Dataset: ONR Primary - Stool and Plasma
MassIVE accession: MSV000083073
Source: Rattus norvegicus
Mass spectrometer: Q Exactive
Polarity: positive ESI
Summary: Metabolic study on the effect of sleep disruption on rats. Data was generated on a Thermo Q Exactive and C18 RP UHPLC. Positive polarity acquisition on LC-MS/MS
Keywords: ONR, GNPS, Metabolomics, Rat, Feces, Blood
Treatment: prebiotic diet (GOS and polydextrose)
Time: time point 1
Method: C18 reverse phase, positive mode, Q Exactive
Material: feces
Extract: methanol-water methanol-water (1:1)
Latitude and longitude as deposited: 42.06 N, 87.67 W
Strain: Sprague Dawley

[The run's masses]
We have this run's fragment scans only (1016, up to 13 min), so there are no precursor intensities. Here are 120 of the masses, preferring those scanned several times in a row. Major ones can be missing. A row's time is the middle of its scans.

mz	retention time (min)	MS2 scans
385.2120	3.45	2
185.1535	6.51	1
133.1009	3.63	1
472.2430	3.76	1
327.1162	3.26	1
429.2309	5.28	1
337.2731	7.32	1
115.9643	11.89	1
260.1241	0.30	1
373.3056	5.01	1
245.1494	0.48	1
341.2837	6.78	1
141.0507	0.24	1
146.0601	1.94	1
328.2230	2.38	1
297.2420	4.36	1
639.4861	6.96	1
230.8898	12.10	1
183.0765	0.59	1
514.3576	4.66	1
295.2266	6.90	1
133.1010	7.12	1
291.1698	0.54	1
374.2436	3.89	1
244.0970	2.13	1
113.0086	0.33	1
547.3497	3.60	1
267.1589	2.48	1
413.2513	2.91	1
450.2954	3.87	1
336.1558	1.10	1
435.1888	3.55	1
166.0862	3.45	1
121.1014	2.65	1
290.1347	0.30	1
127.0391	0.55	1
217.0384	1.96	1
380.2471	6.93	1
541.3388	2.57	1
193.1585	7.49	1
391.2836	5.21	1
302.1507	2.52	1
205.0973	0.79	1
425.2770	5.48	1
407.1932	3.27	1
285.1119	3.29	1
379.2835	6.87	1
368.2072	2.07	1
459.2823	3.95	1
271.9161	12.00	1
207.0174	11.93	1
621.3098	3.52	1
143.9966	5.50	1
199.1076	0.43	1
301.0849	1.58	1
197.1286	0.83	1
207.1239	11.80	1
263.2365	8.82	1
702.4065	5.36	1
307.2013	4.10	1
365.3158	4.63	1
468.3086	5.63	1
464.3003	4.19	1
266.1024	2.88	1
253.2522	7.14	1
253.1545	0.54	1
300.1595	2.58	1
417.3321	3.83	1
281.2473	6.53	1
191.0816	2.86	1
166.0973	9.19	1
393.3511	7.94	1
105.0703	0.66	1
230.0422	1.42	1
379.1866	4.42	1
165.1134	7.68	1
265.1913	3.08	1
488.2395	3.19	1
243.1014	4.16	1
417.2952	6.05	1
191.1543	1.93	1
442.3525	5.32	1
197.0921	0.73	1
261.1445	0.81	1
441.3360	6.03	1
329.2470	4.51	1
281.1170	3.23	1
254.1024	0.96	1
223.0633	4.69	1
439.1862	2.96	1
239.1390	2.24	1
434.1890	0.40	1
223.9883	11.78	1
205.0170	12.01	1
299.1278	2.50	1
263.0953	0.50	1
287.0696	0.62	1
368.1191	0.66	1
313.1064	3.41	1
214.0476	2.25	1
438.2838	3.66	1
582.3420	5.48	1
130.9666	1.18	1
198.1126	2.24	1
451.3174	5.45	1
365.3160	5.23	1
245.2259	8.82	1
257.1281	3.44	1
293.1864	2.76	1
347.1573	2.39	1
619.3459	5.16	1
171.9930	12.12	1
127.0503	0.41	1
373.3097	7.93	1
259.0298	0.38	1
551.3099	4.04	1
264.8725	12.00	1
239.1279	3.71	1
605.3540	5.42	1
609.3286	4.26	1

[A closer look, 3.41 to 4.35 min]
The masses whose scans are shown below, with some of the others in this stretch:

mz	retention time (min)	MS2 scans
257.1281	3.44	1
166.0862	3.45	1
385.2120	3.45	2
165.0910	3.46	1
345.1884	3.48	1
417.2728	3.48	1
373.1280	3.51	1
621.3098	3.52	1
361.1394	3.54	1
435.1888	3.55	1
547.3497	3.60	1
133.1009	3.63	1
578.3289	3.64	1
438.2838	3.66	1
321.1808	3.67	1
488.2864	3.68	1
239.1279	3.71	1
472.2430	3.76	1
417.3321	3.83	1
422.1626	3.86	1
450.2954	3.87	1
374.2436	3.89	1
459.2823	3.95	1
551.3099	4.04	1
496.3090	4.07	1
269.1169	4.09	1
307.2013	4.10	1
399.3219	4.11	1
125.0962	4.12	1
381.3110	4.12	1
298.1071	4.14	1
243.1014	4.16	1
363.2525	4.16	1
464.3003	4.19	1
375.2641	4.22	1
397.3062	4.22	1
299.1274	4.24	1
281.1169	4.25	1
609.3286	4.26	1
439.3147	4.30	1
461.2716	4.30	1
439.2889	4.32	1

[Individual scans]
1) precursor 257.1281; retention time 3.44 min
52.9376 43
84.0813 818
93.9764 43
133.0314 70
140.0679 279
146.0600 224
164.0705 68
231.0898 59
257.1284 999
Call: The ion is C15H17N2O2+.
Annotated peaks: 84.0813 C5H10N+ | 146.0600 C9H8NO+ | 164.0705 C9H10NO2+ (C6H7N lost) | 257.1284 precursor

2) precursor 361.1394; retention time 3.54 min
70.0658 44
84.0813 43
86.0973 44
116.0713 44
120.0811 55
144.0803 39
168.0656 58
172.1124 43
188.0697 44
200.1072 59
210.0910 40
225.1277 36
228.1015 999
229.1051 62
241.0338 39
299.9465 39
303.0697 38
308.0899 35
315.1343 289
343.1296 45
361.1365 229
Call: Likely formula C18H20N2O6 ([M+H]+, ion C18H21N2O6+). Class: Carboxylic acids and derivatives.
Annotated peaks: 70.0658 C4H8N+ | 84.0813 C5H10N+ | 86.0973 C5H12N+ | 116.0713 C5H10NO2+ | 120.0811 C8H10N+ | 168.0656 C8H10NO3+ | 172.1124 C12H14N+ | 200.1072 C13H14NO+ | 210.0910 C14H12NO+ | 228.1015 C14H14NO2+ | 315.1343 C17H19N2O4+ (CH2O2 lost) | 343.1296 C18H19N2O5+ (H2O lost) | 361.1365 precursor

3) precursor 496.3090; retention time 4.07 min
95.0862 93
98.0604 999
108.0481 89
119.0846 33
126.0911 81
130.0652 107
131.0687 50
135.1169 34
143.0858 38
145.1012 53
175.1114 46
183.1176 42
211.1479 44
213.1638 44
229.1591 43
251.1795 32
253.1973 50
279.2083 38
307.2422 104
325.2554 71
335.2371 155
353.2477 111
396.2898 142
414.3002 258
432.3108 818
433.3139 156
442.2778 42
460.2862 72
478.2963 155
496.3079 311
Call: Likely formula C27H45NO5S ([M+H]+, ion C27H46NO5S+).
Annotated peaks: 95.0862 C7H11+ | 98.0604 C5H8NO+ | 108.0481 C3H10NOS+ | 126.0911 C7H12NO+ | 130.0652 C9H8N+ | 145.1012 C11H13+ | 175.1114 C12H15O+ | 183.1176 C14H15+ | 211.1479 C16H19+ | 213.1638 C16H21+ | 229.1591 C16H21O+ | 325.2554 C20H37OS+ | 335.2371 C24H31O+ | 353.2477 C24H33O2+ | 396.2898 C26H38NO2+ | 414.3002 C26H40NO3+ | 432.3108 C26H42NO4+ (CH4OS lost) | 442.2778 C27H40NO2S+ (3 H2O lost) | 496.3079 precursor
Possible structures for C27H45NO5S [M+H]+ (probability): CC(CCC(=O)NCCS(C)=O)C1CCC2C3C(O)CC4CC(O)CCC4(C)C3CC(=O)C12C (in silico) (14%) | none of these (86%)

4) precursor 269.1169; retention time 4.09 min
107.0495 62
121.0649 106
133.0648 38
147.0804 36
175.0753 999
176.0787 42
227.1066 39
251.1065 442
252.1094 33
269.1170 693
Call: The ion is C17H17O3+.
Annotated peaks: 107.0495 C7H7O+ | 121.0649 C8H9O+ | 175.0753 C11H11O2+ (C6H6O lost) | 251.1065 C17H15O2+ (H2O lost) | 269.1170 precursor

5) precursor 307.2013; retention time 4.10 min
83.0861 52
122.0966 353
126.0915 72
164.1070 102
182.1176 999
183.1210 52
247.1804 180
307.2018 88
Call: Tentative composition C17H27N2O3+.
Annotated peaks: 83.0861 C6H11+ | 122.0966 C8H12N+ | 126.0915 C7H12NO+ | 164.1070 C10H14NO+ | 182.1176 C10H16NO2+ | 247.1804 C15H23N2O+ (C2H4O2 lost) | 307.2018 precursor

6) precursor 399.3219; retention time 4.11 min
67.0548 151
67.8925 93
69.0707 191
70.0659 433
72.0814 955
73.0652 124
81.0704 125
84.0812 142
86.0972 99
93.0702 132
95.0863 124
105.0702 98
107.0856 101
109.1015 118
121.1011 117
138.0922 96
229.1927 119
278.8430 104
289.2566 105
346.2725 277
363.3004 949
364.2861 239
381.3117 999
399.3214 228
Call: Likely formula C22H42N2O4 ([M+H]+, ion C22H43N2O4+).
Annotated peaks: 67.0548 C5H7+ | 69.0707 C5H9+ | 70.0659 C4H8N+ | 72.0814 C4H10N+ | 73.0652 C4H9O+ | 81.0704 C6H9+ | 84.0812 C5H10N+ | 86.0972 C5H12N+ | 93.0702 C7H9+ | 95.0863 C7H11+ | 105.0702 C8H9+ | 107.0856 C8H11+ | 109.1015 C8H13+ | 121.1011 C9H13+ | 138.0922 C8H12NO+ | 363.3004 C22H39N2O2+ (2 H2O lost) | 364.2861 C22H38NO3+ (H2O + NH3 lost) | 381.3117 C22H41N2O3+ (H2O lost) | 399.3214 precursor

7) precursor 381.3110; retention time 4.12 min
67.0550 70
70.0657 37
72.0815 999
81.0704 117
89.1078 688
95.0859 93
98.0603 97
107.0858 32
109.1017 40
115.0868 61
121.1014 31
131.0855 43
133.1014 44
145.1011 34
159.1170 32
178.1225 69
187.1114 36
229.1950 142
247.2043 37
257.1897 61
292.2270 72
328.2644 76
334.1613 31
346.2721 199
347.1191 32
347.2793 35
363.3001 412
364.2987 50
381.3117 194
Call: Comes out with scan 6, and together they fit one molecule, C22H42N2O4, as [M+H]+ there and [M+H-H2O]+ here. The ion is then C22H41N2O3+.
Annotated peaks: 67.0550 C5H7+ | 72.0815 C4H10N+ | 81.0704 C6H9+ | 89.1078 C4H13N2+ | 95.0859 C7H11+ | 98.0603 C5H8NO+ | 109.1017 C8H13+ | 115.0868 C5H11N2O+ | 131.0855 C10H11+ | 133.1014 C10H13+ | 178.1225 C11H16NO+ | 292.2270 C18H30NO2+ (C4H11NO lost) | 328.2644 C22H34NO+ (2 H2O + NH3 lost) | 363.3001 C22H39N2O2+ (H2O lost) | 381.3117 precursor

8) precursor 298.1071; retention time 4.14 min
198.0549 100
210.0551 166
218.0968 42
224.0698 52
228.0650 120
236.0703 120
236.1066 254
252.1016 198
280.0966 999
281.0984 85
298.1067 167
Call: Likely formula C17H15NO4 ([M+H]+, ion C17H16NO4+). Class: Isoquinolines and derivatives.
Annotated peaks: 198.0549 C12H8NO2+ | 210.0551 C13H8NO2+ (C4H8O2 lost) | 218.0968 C16H12N+ (CH4O4 lost) | 228.0650 C13H10NO3+ (C4H6O lost) | 236.0703 C15H10NO2+ (C2H6O2 lost) | 236.1066 C16H14NO+ (CH2O3 lost) | 252.1016 C16H14NO2+ (CH2O2 lost) | 280.0966 C17H14NO3+ (H2O lost) | 298.1067 precursor
Possible structures for C17H15NO4 [M+H]+ (probability): O=C(O)CCCCN1C(=O)c2cccc3cccc(c23)C1=O (in silico) (20%) | none of these (80%)

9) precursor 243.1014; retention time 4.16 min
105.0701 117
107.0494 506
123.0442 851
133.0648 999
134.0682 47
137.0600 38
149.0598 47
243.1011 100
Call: [M+H]+, C15H14O3, Oc1ccc(C2COc3cc(O)ccc3C2)cc1, Equol [level 2] Stereochemistry is not determined.
Annotated peaks: 105.0701 C8H9+ | 107.0494 C7H7O+ hydroxybenzyl | 123.0442 C7H7O2+ | 133.0648 C9H9O+ | 137.0600 C8H9O2+ | 149.0598 C9H9O2+ (C6H6O lost) | 243.1011 precursor

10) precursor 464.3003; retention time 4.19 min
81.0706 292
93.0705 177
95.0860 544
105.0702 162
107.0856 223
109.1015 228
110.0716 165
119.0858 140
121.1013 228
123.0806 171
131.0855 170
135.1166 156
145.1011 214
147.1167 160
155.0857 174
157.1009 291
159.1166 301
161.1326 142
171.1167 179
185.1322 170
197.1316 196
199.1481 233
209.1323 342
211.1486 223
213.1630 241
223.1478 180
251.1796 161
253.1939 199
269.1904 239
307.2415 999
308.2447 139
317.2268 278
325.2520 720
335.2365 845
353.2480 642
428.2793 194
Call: Likely formula C26H41NO6 ([M+H]+, ion C26H42NO6+).
Annotated peaks: 81.0706 C6H9+ | 93.0705 C7H9+ | 95.0860 C7H11+ | 105.0702 C8H9+ | 107.0856 C8H11+ | 109.1015 C8H13+ | 119.0858 C9H11+ | 121.1013 C9H13+ | 123.0806 C8H11O+ | 131.0855 C10H11+ | 135.1166 C10H15+ | 145.1011 C11H13+ | 147.1167 C11H15+ | 155.0857 C12H11+ | 157.1009 C12H13+ | 159.1166 C12H15+ | 161.1326 C12H17+ | 171.1167 C13H15+ | 185.1322 C14H17+ | 199.1481 C15H19+ | 209.1323 C16H17+ | 211.1486 C16H19+ | 223.1478 C17H19+ | 251.1796 C19H23+ | 269.1904 C19H25O+ | 307.2415 C23H31+ | 317.2268 C24H29+ | 325.2520 C23H33O+ | 335.2365 C24H31O+ | 353.2480 C24H33O2+ | 428.2793 C26H38NO4+ (2 H2O lost)
Possible structures for C26H41NO6 [M+H]+ (probability): CC(=CCC(=O)NCC(=O)O)C1CCC2C3C(O)C(O)C4CC(O)CCC4(C)C3CCC12C (in silico) (11%) | none of these (89%)

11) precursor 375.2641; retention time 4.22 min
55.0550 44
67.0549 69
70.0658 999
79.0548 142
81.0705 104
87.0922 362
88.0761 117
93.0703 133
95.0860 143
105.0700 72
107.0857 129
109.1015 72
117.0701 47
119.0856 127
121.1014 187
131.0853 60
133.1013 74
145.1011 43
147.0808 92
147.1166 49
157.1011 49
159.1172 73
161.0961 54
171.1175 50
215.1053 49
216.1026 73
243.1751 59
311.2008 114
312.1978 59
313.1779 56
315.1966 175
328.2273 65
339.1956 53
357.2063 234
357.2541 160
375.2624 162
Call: Tentative composition C22H35N2O3+. This ion alone may not settle the call.
Annotated peaks: 55.0550 C4H7+ | 67.0549 C5H7+ | 70.0658 C4H8N+ | 79.0548 C6H7+ | 81.0705 C6H9+ | 87.0922 C4H11N2+ | 88.0761 C4H10NO+ | 93.0703 C7H9+ | 95.0860 C7H11+ | 105.0700 C8H9+ | 107.0857 C8H11+ | 109.1015 C8H13+ | 117.0701 C9H9+ | 119.0856 C9H11+ | 121.1014 C9H13+ | 131.0853 C10H11+ | 133.1013 C10H13+ | 145.1011 C11H13+ | 147.0808 C10H11O+ | 147.1166 C11H15+ | 157.1011 C12H13+ | 159.1172 C12H15+ | 161.0961 C11H13O+ | 171.1175 C13H15+ | 216.1026 C13H14NO2+ | 243.1751 C17H23O+ | 311.2008 C21H27O2+ | 315.1966 C20H27O3+ (C2H8N2 lost) | 328.2273 C21H30NO2+ (CH5NO lost) | 357.2541 C22H33N2O2+ (H2O lost) | 375.2624 precursor

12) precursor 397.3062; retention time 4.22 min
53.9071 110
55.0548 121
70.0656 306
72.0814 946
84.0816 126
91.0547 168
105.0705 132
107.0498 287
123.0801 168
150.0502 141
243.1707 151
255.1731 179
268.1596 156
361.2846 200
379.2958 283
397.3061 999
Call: Tentative composition C22H41N2O4+.
Annotated peaks: 55.0548 C4H7+ | 70.0656 C4H8N+ | 72.0814 C4H10N+ | 84.0816 C5H10N+ | 91.0547 C7H7+ | 105.0705 C8H9+ | 107.0498 C7H7O+ | 123.0801 C8H11O+ | 243.1707 C12H23N2O3+ | 361.2846 C22H37N2O2+ (2 H2O lost) | 379.2958 C22H39N2O3+ (H2O lost) | 397.3061 precursor

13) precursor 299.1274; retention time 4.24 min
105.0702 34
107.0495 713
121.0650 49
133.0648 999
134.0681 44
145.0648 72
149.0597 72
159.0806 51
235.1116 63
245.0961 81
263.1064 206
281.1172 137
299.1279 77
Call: [M+H]+, C18H18O4, O=C1OCC(Cc2cccc(O)c2)C1Cc1cccc(O)c1, Enterolactone [level 2].
Annotated peaks: 105.0702 C8H9+ | 107.0495 C7H7O+ | 121.0650 C8H9O+ | 133.0648 C9H9O+ | 145.0648 C10H9O+ | 149.0597 C9H9O2+ | 159.0806 C11H11O+ | 235.1116 C17H15O+ (CH2O2 + H2O lost) | 245.0961 C18H13O+ (3 H2O lost) | 263.1064 C18H15O2+ (2 H2O lost) | 281.1172 C18H17O3+ (H2O lost) | 299.1279 precursor

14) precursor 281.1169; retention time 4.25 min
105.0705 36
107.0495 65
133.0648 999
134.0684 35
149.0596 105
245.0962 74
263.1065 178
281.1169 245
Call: Elutes with scan 13, and the two masses fit one molecule, C18H18O4, as [M+H]+ there and [M+H-H2O]+ here. That would make the ion C18H17O3+.
Annotated peaks: 107.0495 C7H7O+ | 133.0648 C9H9O+ | 149.0596 C9H9O2+ | 245.0962 C18H13O+ (2 H2O lost) | 263.1065 C18H15O2+ (H2O lost) | 281.1169 precursor

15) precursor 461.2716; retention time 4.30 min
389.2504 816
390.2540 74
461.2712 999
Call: [M+Na]+ of C21H42O9; a weak lead is CCCCCCOCCOCCOCCOCCOCCOCCOCCC(=O)O or something close to it.
Annotated peaks: 389.2504 C18H38NaO7+ (C3H4O2 lost) | 461.2712 precursor
Possible structures for C21H42O9 [M+Na]+ (probability): CCCCCCOCCOCCOCCOCCOCCOCCOCCC(=O)O (38%) | CC(O)COC(C)COC(C)COC(C)COC(C)COC(C)COCCC(=O)O (17%) | CC(O)COC(C)COC(C)COC(C)COC(C)COC(C)COC(C)C(=O)O (in silico) (3%) | none of these (42%)

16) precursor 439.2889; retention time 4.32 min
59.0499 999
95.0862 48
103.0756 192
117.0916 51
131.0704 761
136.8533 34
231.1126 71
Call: Appears at about the same time as scan 15, and the two masses fit one molecule, C21H42O9, as [M+Na]+ there and [M+H]+ here. That would make the ion C21H43O9+.
Annotated peaks: 59.0499 C3H7O+ | 95.0862 C7H11+ | 103.0756 C5H11O2+ | 117.0916 C6H13O2+ | 131.0704 C6H11O3+
Possible structures for C21H42O9 [M+H]+ (probability): CC(O)COC(C)COC(C)COC(C)COC(C)COC(C)COC(C)C(=O)O (in silico) (17%) | CC(O)COC(C)COC(C)COC(C)COC(C)COC(C)COCCC(=O)O (8%) | none of these (75%)

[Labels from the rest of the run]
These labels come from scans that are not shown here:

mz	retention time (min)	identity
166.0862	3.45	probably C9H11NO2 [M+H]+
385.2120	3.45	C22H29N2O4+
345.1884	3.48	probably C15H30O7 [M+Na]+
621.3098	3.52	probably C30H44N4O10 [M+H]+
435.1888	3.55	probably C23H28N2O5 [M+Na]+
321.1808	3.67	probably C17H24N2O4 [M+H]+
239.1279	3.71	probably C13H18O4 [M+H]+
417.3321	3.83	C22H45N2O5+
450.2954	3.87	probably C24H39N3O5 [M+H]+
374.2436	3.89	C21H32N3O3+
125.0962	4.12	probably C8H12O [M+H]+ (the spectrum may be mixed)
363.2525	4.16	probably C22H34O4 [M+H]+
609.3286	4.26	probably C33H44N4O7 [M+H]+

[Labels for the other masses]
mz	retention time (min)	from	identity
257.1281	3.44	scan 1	C15H17N2O2+
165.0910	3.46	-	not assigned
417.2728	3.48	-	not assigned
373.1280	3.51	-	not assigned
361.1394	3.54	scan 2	probably C18H20N2O6 [M+H]+
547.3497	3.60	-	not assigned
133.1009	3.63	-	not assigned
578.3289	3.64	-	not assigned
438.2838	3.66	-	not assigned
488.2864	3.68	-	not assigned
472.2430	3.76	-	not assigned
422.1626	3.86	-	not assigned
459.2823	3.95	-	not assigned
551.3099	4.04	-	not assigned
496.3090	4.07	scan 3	probably C27H45NO5S [M+H]+
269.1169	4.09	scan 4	C17H17O3+
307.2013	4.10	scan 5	tentatively C17H27N2O3+
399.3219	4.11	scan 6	probably C22H42N2O4 [M+H]+
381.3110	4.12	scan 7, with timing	probably [M+H-H2O]+ of the molecule that gives 399.3219 (C22H42N2O4)
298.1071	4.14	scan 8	probably C17H15NO4 [M+H]+
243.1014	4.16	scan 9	putatively Equol, C15H14O3 [M+H]+
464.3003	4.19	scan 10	probably C26H41NO6 [M+H]+
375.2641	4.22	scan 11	tentatively C22H35N2O3+
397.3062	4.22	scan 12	tentatively C22H41N2O4+
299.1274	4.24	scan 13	putatively Enterolactone, C18H18O4 [M+H]+
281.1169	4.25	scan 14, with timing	probably [M+H-H2O]+ of the molecule that gives 299.1274 (putatively Enterolactone)
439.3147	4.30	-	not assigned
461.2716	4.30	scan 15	tentatively CCCCCCOCCOCCOCCOCCOCCOCCOCCC(=O)O or an isomer, C21H42O9 [M+Na]+, usually a lab contaminant
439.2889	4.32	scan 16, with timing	probably [M+H]+ of the molecule that gives 461.2716 (tentatively CCCCCCOCCOCCOCCOCCOCCOCCOCCC(=O)O or an isomer), usually a lab contaminant

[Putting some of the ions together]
- At 4.11 min, 2 masses probably come from one molecule, C22H42N2O4: 399.3219 [M+H]+ and 381.3110 [M+H-H2O]+.
- At 4.24 min, 2 masses probably come from one molecule, putatively Enterolactone (C18H18O4): 299.1274 [M+H]+ and 281.1169 [M+H-H2O]+.
- At 4.30 min, 2 masses probably come from one molecule, tentatively CCCCCCOCCOCCOCCOCCOCCOCCOCCC(=O)O or an isomer (C21H42O9), usually a lab contaminant: 461.2716 [M+Na]+ and 439.2889 [M+H]+.